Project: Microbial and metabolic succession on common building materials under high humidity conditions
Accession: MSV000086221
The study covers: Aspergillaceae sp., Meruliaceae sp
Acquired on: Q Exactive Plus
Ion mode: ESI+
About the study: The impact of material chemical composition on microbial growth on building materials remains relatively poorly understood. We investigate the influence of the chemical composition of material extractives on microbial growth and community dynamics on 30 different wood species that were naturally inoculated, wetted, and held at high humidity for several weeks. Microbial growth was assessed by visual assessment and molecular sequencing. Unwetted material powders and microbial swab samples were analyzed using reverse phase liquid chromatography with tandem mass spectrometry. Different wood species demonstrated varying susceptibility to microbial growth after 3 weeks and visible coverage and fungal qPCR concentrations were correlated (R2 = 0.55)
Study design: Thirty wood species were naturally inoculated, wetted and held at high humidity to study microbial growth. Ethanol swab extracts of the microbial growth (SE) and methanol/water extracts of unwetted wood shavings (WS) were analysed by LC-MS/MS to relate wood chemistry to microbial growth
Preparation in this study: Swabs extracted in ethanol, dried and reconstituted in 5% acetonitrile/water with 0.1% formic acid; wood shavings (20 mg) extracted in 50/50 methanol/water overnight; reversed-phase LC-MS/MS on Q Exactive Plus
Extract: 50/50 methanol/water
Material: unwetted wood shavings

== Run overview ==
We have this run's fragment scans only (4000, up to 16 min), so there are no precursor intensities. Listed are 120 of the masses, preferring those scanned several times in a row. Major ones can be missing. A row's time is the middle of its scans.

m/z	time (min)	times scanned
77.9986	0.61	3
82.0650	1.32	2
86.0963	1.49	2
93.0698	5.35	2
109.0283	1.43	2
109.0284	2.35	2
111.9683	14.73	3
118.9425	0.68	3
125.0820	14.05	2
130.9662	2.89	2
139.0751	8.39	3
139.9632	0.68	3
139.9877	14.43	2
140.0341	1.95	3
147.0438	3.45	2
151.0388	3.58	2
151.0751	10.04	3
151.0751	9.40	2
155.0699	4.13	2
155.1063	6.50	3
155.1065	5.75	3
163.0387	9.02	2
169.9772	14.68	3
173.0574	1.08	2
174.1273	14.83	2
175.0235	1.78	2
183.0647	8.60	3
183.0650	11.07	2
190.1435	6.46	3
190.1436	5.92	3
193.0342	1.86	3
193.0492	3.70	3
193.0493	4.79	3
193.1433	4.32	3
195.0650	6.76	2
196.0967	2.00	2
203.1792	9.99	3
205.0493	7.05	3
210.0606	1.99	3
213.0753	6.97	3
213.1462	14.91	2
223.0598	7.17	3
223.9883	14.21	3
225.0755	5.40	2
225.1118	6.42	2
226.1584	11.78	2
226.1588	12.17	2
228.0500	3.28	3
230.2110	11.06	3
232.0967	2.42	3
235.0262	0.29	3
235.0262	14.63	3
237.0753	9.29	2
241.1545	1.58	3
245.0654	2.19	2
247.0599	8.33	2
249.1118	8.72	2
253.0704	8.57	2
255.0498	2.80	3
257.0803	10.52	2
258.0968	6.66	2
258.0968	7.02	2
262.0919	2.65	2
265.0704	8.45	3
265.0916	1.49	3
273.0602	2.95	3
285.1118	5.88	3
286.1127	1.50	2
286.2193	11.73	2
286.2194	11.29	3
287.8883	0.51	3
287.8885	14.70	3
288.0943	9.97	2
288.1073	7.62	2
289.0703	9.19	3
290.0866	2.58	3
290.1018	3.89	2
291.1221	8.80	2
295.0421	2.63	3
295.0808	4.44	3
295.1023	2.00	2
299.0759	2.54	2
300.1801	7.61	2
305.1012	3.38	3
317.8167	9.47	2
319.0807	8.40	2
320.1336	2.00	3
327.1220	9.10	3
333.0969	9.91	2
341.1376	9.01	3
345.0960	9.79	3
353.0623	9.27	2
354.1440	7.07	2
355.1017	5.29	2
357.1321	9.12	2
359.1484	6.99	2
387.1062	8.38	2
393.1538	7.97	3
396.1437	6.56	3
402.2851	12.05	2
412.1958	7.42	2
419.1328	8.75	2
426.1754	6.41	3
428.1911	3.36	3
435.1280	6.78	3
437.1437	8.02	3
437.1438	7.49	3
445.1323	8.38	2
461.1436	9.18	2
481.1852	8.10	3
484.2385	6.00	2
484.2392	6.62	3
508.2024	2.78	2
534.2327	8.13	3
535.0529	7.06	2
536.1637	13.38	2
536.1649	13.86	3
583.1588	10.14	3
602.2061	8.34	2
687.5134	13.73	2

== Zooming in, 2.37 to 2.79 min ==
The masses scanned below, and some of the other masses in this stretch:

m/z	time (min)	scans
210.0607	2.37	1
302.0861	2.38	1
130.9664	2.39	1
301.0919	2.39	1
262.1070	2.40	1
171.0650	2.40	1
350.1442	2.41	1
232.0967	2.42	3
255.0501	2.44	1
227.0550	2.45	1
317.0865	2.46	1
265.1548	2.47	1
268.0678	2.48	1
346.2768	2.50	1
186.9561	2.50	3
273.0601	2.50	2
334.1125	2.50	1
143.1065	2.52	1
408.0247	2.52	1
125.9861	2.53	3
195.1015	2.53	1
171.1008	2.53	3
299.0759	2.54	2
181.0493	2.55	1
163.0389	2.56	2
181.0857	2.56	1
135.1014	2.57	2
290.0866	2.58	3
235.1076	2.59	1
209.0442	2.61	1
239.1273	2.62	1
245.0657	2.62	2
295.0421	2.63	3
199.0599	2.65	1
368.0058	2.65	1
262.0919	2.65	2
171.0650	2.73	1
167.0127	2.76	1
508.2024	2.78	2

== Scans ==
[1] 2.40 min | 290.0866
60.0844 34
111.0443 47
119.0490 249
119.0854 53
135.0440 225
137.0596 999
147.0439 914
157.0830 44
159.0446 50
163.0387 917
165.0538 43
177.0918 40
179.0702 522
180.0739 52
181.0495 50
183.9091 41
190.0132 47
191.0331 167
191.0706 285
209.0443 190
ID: Ion formula probably C11H16NO8+. Confidence 0.80.
Fragment ions: m/z 111.0443 C6H7O2+; m/z 119.0490 C8H7O+; m/z 119.0854 C9H11+; m/z 135.0440 C8H7O2+; m/z 137.0596 C8H9O2+; m/z 147.0439 C9H7O2+; m/z 159.0446 C10H7O2+; m/z 163.0387 C9H7O3+; m/z 165.0538 C9H9O3+; m/z 179.0702 C10H11O3+; m/z 181.0495 C9H9O4+; m/z 191.0331 C10H7O4+; m/z 209.0443 C10H9O5+

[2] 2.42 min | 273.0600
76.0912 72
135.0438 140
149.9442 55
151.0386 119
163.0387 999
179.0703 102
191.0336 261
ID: The ion is C11H13O8+. Confidence 0.99. Class: Phenylpropanoic acids.
Fragment ions: m/z 135.0438 C8H7O2+; m/z 151.0386 C8H7O3+; m/z 163.0387 C9H7O3+; m/z 191.0336 C10H7O4+

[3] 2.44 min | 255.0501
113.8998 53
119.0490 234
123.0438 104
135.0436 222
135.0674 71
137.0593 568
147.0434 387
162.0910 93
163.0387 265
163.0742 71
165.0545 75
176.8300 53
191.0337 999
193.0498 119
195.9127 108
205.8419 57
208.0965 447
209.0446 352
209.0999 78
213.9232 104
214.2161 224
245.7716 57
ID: C11H11O7+; most likely C11H10O7 as [M+H]+. No structure assigned. Confidence 0.78.
Fragment ions: m/z 119.0490 C8H7O+; m/z 123.0438 C7H7O2+; m/z 135.0436 C8H7O2+; m/z 137.0593 C8H9O2+; m/z 147.0434 C9H7O2+; m/z 163.0387 C9H7O3+ loss of C2H4O4; m/z 165.0545 C9H9O3+ loss of C2H2O4; m/z 191.0337 C10H7O4+ loss of CH2O2 + H2O; m/z 193.0498 C10H9O4+ loss of CH2O3; m/z 209.0446 C10H9O5+ loss of CH2O2

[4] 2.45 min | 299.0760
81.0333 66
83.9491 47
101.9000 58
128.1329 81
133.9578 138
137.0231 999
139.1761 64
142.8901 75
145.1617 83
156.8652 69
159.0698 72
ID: Ion formula probably C13H15O8+. Confidence 0.51.
Fragment ions: m/z 81.0333 C5H5O+; m/z 137.0231 C7H5O3+

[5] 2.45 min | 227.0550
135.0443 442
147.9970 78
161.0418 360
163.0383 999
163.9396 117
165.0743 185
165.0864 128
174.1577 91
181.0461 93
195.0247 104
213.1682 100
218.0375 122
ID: C10H11O6+; most likely C10H10O6 as [M+H]+. No structure assigned. Confidence 0.88.
Fragment ions: m/z 135.0443 C8H7O2+ loss of C2H4O4; m/z 163.0383 C9H7O3+ loss of CH2O2 + H2O
Candidates for C10H10O6 [M+H]+, with the chance of each: Prephenate, O=C(O)C(=O)CC1(C(=O)O)C=CC(O)C=C1 0.35; 2-[2-(carboxymethyl)-3,4-dihydroxyphenyl]acetic acid, O=C(O)Cc1ccc(O)c(O)c1CC(=O)O 0.14; not listed 0.51

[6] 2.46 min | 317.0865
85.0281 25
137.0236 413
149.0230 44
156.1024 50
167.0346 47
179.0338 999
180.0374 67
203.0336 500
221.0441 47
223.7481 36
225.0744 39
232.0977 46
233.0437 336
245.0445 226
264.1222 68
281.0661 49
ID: C13H17O9+; most likely C13H16O9 as [M+H]+. No structure assigned. Confidence 0.99.
Fragment ions: m/z 137.0236 C7H5O3+; m/z 149.0230 C8H5O3+; m/z 167.0346 C8H7O4+; m/z 179.0338 C9H7O4+; m/z 203.0336 C11H7O4+; m/z 221.0441 C11H9O5+; m/z 233.0437 C12H9O5+; m/z 245.0445 C13H9O5+; m/z 281.0661 C13H13O7+ loss of 2 H2O

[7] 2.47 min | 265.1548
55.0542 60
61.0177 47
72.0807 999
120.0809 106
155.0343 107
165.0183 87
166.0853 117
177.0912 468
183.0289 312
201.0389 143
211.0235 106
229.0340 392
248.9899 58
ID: Tentatively Valylphenylalanine, CC(C)C(N)C(=O)NC(Cc1ccccc1)C(=O)O or a related isomer (C14H20N2O3, [M+H]+). Confidence 0.53. Class: Carboxylic acids and derivatives.
Fragment ions: m/z 55.0542 C4H7+; m/z 72.0807 C4H10N+; m/z 120.0809 C8H10N+; m/z 166.0853 C9H12NO2+ loss of C5H9NO; m/z 177.0912 C11H13O2+ loss of C3H8N2O
Candidates for C14H20N2O3 [M+H]+, with the chance of each: Valylphenylalanine, CC(C)C(N)C(=O)NC(Cc1ccccc1)C(=O)O 0.39; not listed 0.61

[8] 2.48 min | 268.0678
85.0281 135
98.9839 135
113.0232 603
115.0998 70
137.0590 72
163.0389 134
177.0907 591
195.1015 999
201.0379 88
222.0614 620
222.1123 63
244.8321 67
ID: Neutral losses: CH2O2 to 222.0614. Small ions: 113.0232 C5H5O3+, 85.0281 C4H5O2+. No formula scored well. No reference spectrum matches.

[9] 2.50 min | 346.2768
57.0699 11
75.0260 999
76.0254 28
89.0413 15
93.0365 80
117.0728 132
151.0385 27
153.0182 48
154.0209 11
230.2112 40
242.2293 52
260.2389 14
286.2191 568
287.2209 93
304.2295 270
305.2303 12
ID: Neutral losses: C3H6 to 304.2295. Tentative formulas, best first: C19H40NO2S+ 0.67. Top candidate: [M+H]+ of C19H39NO2S. If C19H40NO2S+: assigned product ions: 304.2295 C16H34NO2S+, 286.2191 C16H32NOS+, 230.2112 C13H28NO2+, 117.0728 C6H13S+, 93.0365 C3H9OS+, 75.0260 C3H7S+. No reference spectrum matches.

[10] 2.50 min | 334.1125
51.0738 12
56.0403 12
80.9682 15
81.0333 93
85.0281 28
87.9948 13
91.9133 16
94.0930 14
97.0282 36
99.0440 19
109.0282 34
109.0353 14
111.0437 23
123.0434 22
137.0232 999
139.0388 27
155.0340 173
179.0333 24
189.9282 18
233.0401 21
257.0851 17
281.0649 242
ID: Elutes with scan 6, and the two masses fit one molecule, C13H16O9, as [M+H]+ there and [M+NH4]+ here. The ion is then C13H20NO9+.
Fragment ions: m/z 81.0333 C5H5O+; m/z 137.0232 C7H5O3+; m/z 155.0340 C7H7O4+; m/z 281.0649 C13H13O7+ loss of 2 H2O + NH3

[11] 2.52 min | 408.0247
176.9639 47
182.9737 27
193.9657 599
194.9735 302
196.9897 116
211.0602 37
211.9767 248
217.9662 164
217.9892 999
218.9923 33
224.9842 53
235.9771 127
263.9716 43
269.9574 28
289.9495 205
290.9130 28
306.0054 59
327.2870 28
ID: Likely inorganic or metal-containing ion. Confidence 0.65.

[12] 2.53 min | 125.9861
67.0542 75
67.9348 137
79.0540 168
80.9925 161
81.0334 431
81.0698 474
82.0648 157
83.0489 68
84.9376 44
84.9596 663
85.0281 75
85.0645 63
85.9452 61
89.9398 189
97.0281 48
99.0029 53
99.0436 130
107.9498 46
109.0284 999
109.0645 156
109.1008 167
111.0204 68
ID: No formula scored well. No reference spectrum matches.

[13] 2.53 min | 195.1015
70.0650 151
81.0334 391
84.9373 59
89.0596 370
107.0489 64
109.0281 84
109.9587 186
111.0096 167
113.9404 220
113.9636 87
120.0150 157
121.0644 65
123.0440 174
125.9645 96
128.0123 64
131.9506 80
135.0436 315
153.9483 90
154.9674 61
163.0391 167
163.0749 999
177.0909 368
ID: Neutral losses: H2O to 177.0909, CH4O to 163.0749. Small ions: 123.0440 C7H7O2+, 109.0281 C6H5O2+, 107.0489 C7H7O+, 89.0596 C4H9O2+, 81.0334 C5H5O+, 70.0650 C4H8N+. Often a marker: 89.0596 (polyethylene glycol unit), 70.0650 (proline immonium); isomers are possible. No formula scored well. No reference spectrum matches.

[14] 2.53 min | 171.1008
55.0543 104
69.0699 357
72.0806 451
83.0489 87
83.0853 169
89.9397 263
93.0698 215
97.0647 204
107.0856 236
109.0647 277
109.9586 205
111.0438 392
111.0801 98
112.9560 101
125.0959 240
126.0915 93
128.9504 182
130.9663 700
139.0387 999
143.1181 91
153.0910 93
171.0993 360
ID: C9H15O3+; most likely C9H14O3 as [M+H]+. No structure assigned.

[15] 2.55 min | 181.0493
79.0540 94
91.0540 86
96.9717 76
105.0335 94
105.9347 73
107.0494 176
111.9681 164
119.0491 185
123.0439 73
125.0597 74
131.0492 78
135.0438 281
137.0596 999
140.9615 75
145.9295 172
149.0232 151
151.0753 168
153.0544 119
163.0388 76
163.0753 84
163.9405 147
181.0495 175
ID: The ion is C9H9O4+. May be an in-source fragment. Confidence 1.00.
Fragment ions: m/z 79.0540 C6H7+; m/z 91.0540 C7H7+ loss of C2H2O4; m/z 105.0335 C7H5O+ loss of C2H4O3; m/z 107.0494 C7H7O+ loss of C2H2O3; m/z 119.0491 C8H7O+ loss of CH2O3; m/z 123.0439 C7H7O2+ loss of C2H2O2; m/z 125.0597 C7H9O2+ loss of C2O2; m/z 135.0438 C8H7O2+ loss of CH2O2; m/z 137.0596 C8H9O2+ loss of CO2; m/z 149.0232 C8H5O3+ loss of CH4O; m/z 153.0544 C8H9O3+ loss of CO; m/z 163.0388 C9H7O3+ loss of H2O; m/z 181.0495 C9H9O4+ precursor

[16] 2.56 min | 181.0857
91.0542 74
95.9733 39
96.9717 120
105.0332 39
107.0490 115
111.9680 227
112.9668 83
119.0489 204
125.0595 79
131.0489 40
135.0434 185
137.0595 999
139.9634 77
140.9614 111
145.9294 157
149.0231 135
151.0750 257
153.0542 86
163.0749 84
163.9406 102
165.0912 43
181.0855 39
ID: The ion is C10H13O3+. Confidence 1.00.
Fragment ions: m/z 91.0542 C7H7+ loss of C3H6O3; m/z 107.0490 C7H7O+ loss of C3H6O2; m/z 119.0489 C8H7O+ loss of C2H6O2; m/z 125.0595 C7H9O2+ loss of C3H4O; m/z 135.0434 C8H7O2+ loss of C2H6O; m/z 137.0595 C8H9O2+ loss of C2H4O; m/z 151.0750 C9H11O2+ loss of CH2O; m/z 153.0542 C8H9O3+ loss of C2H4; m/z 163.0749 C10H11O2+ loss of H2O; m/z 181.0855 C10H13O3+ precursor
Candidates for C10H12O3 [M+H]+, with the chance of each: Coniferyl alcohol, COc1cc(C=CCO)ccc1O 0.11; not listed 0.89

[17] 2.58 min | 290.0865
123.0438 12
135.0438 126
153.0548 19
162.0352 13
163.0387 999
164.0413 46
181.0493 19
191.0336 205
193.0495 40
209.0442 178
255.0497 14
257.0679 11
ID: The ion is C11H16NO8+. Confidence 1.00.
Fragment ions: m/z 135.0438 C8H7O2+; m/z 163.0387 C9H7O3+; m/z 191.0336 C10H7O4+; m/z 209.0442 C10H9O5+

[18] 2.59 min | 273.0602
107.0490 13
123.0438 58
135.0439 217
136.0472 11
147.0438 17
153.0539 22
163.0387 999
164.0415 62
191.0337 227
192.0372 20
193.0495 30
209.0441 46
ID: The ion is C11H13O8+. Confidence 0.99. Class: Phenylpropanoic acids.
Fragment ions: m/z 123.0438 C7H7O2+; m/z 135.0439 C8H7O2+; m/z 163.0387 C9H7O3+; m/z 191.0337 C10H7O4+; m/z 209.0441 C10H9O5+ loss of CH2O2 + H2O

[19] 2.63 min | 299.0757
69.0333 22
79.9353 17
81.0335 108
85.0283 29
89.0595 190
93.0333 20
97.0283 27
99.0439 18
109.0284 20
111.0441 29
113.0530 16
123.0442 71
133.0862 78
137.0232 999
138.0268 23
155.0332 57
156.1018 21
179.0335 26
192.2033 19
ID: The ion is C13H15O8+. Confidence 1.00.
Fragment ions: m/z 81.0335 C5H5O+; m/z 89.0595 C4H9O2+; m/z 123.0442 C7H7O2+; m/z 137.0232 C7H5O3+; m/z 155.0332 C7H7O4+

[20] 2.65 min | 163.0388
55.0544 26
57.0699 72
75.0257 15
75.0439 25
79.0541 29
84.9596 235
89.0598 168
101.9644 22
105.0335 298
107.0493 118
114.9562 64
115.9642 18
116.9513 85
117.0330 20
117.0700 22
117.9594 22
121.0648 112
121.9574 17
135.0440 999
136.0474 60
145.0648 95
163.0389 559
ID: The ion is C9H7O3+. Confidence 1.00.
Fragment ions: m/z 105.0335 C7H5O+ loss of C2H2O2; m/z 107.0493 C7H7O+ loss of C2O2; m/z 135.0440 C8H7O2+ loss of CO; m/z 163.0389 C9H7O3+ precursor

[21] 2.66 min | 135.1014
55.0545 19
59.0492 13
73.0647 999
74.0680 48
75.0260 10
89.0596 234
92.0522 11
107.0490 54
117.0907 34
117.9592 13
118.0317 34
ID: [M+H]+ of C6H14O3, probably 2-(2-Ethoxyethoxy)ethanol, CCOCCOCCO. Confidence 0.80.
Fragment ions: m/z 73.0647 C4H9O+ from *CCOCC; m/z 89.0596 C4H9O2+ loss of C2H6O
Candidates for C6H14O3 [M+H]+, with the chance of each: 2-(2-Ethoxyethoxy)ethanol, CCOCCOCCO 0.80; not listed 0.20

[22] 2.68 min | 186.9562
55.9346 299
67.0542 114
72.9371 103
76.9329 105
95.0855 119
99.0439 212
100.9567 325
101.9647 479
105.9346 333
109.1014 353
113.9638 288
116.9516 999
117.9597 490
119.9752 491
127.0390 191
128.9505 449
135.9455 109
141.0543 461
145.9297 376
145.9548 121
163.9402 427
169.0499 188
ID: Likely inorganic or metal-containing ion. Confidence 0.80.

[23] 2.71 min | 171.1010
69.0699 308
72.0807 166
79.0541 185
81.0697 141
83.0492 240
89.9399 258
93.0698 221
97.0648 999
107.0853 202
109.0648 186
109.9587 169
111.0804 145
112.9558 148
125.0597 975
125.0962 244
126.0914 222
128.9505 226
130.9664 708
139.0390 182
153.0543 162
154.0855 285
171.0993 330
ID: C9H15O3+; most likely C9H14O3 as [M+H]+. No structure assigned. A better scan would help confirm this. Confidence 0.87.
Fragment ions: m/z 69.0699 C5H9+; m/z 79.0541 C6H7+ loss of C3H8O3; m/z 81.0697 C6H9+ loss of C3H6O3; m/z 83.0492 C5H7O+ loss of C4H8O2; m/z 93.0698 C7H9+ loss of C2H6O3; m/z 97.0648 C6H9O+ loss of C3H6O2; m/z 107.0853 C8H11+ loss of CH2O2 + H2O; m/z 109.0648 C7H9O+ loss of C2H6O2; m/z 111.0804 C7H11O+ loss of C2H4O2; m/z 125.0597 C7H9O2+ loss of C2H6O; m/z 125.0962 C8H13O+ loss of CH2O2; m/z 171.0993 C9H15O3+ precursor

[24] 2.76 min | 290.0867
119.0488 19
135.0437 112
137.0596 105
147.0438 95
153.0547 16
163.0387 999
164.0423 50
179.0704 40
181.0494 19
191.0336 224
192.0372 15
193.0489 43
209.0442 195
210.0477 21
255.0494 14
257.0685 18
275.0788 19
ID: The ion is C11H16NO8+. Confidence 1.00.
Fragment ions: m/z 135.0437 C8H7O2+; m/z 137.0596 C8H9O2+; m/z 147.0438 C9H7O2+; m/z 163.0387 C9H7O3+; m/z 191.0336 C10H7O4+; m/z 193.0489 C10H9O4+; m/z 209.0442 C10H9O5+

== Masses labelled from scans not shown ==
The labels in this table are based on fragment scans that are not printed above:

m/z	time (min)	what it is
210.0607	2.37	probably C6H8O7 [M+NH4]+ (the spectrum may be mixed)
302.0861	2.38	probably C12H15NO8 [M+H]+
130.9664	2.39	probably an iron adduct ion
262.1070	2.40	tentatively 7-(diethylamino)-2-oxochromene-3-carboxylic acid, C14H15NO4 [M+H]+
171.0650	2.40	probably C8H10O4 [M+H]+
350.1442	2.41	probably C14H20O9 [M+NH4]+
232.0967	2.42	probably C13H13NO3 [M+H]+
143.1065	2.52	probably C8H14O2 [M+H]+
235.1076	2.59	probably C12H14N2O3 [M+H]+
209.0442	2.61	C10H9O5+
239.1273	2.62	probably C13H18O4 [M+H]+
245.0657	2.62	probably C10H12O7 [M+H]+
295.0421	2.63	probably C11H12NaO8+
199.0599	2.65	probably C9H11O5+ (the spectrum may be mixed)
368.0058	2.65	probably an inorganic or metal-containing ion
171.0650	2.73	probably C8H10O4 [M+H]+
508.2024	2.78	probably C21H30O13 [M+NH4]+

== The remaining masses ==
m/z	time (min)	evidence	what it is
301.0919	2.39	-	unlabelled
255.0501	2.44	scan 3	probably C11H10O7 [M+H]+
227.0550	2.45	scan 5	probably C10H10O6 [M+H]+
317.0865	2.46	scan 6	probably C13H16O9 [M+H]+
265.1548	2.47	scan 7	tentatively Valylphenylalanine or an isomer, C14H20N2O3 [M+H]+
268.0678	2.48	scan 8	unlabelled
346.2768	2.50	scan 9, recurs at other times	unlabelled (perhaps background, or a peak's tail)
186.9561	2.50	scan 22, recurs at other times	probably an inorganic or metal-containing ion (perhaps background, or a peak's tail)
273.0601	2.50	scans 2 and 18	C11H13O8+
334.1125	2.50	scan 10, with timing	probably [M+NH4]+ of the molecule that gives 317.0865 (C13H16O9)
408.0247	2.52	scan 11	probably an inorganic or metal-containing ion
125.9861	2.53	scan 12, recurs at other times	unlabelled (perhaps background, or a peak's tail)
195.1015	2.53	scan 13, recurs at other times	unlabelled (perhaps background, or a peak's tail)
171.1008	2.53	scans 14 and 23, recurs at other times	probably C9H14O3 [M+H]+ (perhaps background, or a peak's tail)
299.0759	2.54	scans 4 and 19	tentatively C13H15O8+
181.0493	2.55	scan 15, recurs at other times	C9H9O4+ (perhaps background, or a peak's tail)
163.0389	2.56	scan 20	C9H7O3+
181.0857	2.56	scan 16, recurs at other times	C10H13O3+ (perhaps background, or a peak's tail)
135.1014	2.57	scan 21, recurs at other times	likely 2-(2-Ethoxyethoxy)ethanol, C6H14O3 [M+H]+, usually a lab contaminant (perhaps background, or a peak's tail)
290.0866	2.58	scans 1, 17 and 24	tentatively C11H16NO8+
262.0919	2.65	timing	probably [M+NH4]+ of the molecule that gives 245.0657 (C10H12O7)
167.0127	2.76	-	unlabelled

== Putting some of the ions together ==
- At 2.46 min, 2 masses probably come from one molecule, C13H16O9: 317.0865 [M+H]+ and 334.1125 [M+NH4]+.
- At 2.62 min, 2 masses probably come from one molecule, C10H12O7: 245.0657 [M+H]+ and 262.0919 [M+NH4]+.